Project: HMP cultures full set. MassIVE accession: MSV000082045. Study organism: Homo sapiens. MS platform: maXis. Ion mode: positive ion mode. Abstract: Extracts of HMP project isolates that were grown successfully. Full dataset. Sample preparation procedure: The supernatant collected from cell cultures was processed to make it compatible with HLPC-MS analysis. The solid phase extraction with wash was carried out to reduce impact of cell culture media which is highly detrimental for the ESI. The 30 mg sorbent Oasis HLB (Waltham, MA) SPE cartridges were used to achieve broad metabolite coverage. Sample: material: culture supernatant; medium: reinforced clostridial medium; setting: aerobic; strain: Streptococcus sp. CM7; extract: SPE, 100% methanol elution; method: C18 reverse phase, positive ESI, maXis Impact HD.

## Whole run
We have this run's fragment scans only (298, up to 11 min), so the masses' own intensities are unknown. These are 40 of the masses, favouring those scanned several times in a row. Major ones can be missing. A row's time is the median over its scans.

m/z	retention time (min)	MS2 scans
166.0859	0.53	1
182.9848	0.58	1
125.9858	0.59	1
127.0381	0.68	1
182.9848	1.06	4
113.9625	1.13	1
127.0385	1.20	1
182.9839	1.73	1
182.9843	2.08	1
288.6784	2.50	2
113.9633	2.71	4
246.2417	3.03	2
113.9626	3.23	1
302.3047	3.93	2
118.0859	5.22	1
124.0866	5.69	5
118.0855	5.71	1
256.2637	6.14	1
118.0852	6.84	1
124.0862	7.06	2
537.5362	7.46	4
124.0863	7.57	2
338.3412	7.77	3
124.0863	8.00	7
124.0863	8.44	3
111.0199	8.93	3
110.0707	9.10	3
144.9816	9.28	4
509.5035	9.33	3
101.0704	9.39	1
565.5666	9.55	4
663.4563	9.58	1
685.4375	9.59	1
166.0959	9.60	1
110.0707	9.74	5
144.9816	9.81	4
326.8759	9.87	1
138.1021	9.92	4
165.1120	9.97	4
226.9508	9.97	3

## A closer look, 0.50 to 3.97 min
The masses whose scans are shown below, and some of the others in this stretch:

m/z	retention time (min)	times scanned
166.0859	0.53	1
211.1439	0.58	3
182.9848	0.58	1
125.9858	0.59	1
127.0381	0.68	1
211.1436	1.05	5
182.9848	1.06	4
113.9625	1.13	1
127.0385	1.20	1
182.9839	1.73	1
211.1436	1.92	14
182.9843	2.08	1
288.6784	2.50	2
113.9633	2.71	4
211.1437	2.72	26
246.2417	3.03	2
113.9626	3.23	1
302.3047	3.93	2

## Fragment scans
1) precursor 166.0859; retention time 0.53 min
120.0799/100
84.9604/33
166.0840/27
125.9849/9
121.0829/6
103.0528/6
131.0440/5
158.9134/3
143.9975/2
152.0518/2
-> Likely Phenylalanine, NC(Cc1ccccc1)C(=O)O (C9H11NO2, [M+H]+). Class: Carboxylic acids and derivatives. This scan alone may not settle the call.
Fragment ions:
  166.0840 C9H12NO2+ precursor
  120.0799 C8H10N+ phenylalanine immonium
  103.0528 C8H7+ loss of CH5NO2
Structure candidates for C9H11NO2 [M+H]+, most likely first:
  Phenylalanine, NC(Cc1ccccc1)C(=O)O 81%
  something else 19%

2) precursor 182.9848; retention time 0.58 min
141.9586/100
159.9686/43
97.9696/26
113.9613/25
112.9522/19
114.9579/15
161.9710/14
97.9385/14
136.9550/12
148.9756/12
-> Reads as inorganic or metal-containing ion. This scan alone may not settle the call.

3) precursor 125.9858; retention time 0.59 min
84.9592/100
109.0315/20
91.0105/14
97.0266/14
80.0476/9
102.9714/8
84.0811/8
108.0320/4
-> Reads as inorganic or metal-containing ion.

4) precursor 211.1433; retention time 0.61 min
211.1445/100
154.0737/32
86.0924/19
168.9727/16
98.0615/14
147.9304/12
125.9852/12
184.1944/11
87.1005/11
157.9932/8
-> [M+H]+ of C11H18N2O2; a weak lead is Cyclo(proline-leucine), CC(C)CC1NC(=O)C2CCCN2C1=O or something close to it.

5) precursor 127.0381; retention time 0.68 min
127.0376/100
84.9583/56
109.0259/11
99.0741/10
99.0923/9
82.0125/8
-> Best ion formula, uncertain: C6H7O3+. This scan alone may not settle the call.

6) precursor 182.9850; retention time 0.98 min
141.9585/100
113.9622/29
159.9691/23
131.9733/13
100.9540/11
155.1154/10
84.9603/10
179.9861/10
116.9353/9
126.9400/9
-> Reads as inorganic or metal-containing ion. This scan alone may not settle the call.

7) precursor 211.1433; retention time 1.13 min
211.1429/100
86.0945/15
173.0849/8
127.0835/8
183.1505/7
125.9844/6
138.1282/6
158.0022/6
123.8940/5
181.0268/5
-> Ion formula C11H19N2O2+; adduct and structure open.

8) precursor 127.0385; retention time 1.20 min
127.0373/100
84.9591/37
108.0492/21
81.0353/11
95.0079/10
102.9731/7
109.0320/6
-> Best ion formula, uncertain: C6H7O3+. This scan alone may not settle the call.

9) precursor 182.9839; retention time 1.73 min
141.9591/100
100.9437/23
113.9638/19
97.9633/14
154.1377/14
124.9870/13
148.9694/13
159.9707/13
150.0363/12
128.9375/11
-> Reads as inorganic or metal-containing ion. This scan alone may not settle the call.

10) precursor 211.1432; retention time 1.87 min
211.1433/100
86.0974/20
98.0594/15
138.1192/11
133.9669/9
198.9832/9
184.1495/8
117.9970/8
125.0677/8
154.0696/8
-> Ion formula C11H19N2O2+; adduct and structure open. This scan alone may not settle the call.

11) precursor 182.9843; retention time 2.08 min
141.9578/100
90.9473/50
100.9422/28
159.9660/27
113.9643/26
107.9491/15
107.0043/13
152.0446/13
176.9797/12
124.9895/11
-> Reads as inorganic or metal-containing ion. This scan alone may not settle the call.

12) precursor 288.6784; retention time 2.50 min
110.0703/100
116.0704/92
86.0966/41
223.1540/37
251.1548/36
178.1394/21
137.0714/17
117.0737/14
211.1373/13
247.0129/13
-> Fragments with one fitting formula: 86.0966 C5H12N+. Commonly read as 86.0966 (leucine or isoleucine immonium), though other structures fit. No confident formula. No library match.

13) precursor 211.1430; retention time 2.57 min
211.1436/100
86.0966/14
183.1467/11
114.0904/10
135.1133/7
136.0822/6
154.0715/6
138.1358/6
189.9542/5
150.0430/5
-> [M+H]+ of C11H18N2O2; a weak lead is Cyclo(proline-leucine), CC(C)CC1NC(=O)C2CCCN2C1=O or something close to it.

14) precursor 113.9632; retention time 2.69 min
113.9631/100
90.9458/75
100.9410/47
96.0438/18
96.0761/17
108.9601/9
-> Reads as iron adduct ion (FeC2H4NO+). This scan alone may not settle the call.

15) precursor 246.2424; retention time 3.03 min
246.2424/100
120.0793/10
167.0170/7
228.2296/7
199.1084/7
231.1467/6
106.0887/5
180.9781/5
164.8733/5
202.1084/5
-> Best ion formula, uncertain: C14H32NO2+.

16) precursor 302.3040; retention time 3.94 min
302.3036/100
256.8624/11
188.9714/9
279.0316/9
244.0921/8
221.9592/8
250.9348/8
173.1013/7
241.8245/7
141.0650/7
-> Best ion formula, uncertain: C18H40NO2+. This scan alone may not settle the call.

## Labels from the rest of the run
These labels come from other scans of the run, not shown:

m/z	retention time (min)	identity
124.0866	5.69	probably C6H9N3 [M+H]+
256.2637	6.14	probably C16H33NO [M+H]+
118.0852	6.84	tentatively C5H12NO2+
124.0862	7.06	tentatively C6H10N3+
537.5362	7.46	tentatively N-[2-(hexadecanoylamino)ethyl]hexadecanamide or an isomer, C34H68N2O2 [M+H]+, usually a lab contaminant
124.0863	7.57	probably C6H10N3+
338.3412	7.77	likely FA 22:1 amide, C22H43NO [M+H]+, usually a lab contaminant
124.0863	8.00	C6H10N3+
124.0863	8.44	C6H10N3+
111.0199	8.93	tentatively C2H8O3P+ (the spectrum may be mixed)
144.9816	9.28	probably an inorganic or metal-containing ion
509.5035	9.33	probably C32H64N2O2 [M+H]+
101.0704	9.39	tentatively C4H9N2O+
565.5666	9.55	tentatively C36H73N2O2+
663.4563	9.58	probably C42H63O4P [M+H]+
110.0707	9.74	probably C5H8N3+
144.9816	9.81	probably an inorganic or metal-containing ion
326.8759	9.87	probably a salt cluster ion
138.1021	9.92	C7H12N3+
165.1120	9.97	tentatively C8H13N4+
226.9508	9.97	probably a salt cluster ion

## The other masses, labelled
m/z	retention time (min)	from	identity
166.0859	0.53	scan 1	likely Phenylalanine, C9H11NO2 [M+H]+
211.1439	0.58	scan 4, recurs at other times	tentatively Cyclo(proline-leucine) or an isomer, C11H18N2O2 [M+H]+ (perhaps background, or a peak's tail)
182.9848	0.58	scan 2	probably an inorganic or metal-containing ion
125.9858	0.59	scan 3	probably an inorganic or metal-containing ion
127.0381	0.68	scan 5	tentatively C6H7O3+
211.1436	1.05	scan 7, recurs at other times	probably C11H19N2O2+ (perhaps background, or a peak's tail)
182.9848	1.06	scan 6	probably an inorganic or metal-containing ion
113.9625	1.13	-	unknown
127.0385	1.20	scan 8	tentatively C6H7O3+
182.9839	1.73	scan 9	probably an inorganic or metal-containing ion
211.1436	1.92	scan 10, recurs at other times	probably C11H19N2O2+ (perhaps background, or a peak's tail)
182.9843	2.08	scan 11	probably an inorganic or metal-containing ion
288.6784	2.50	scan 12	unknown
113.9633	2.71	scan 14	probably an iron adduct ion
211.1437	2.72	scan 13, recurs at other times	tentatively Cyclo(proline-leucine) or an isomer, C11H18N2O2 [M+H]+ (perhaps background, or a peak's tail)
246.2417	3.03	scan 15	tentatively C14H32NO2+
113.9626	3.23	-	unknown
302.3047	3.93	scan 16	tentatively C18H40NO2+
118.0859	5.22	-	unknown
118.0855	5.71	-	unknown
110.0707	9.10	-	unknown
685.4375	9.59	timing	probably [M+Na]+ of the molecule that gives 663.4563 (C42H63O4P)
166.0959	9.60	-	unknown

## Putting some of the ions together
- At 9.58 min, 2 masses probably come from one molecule, C42H63O4P: 663.4563 [M+H]+ and 685.4375 [M+Na]+.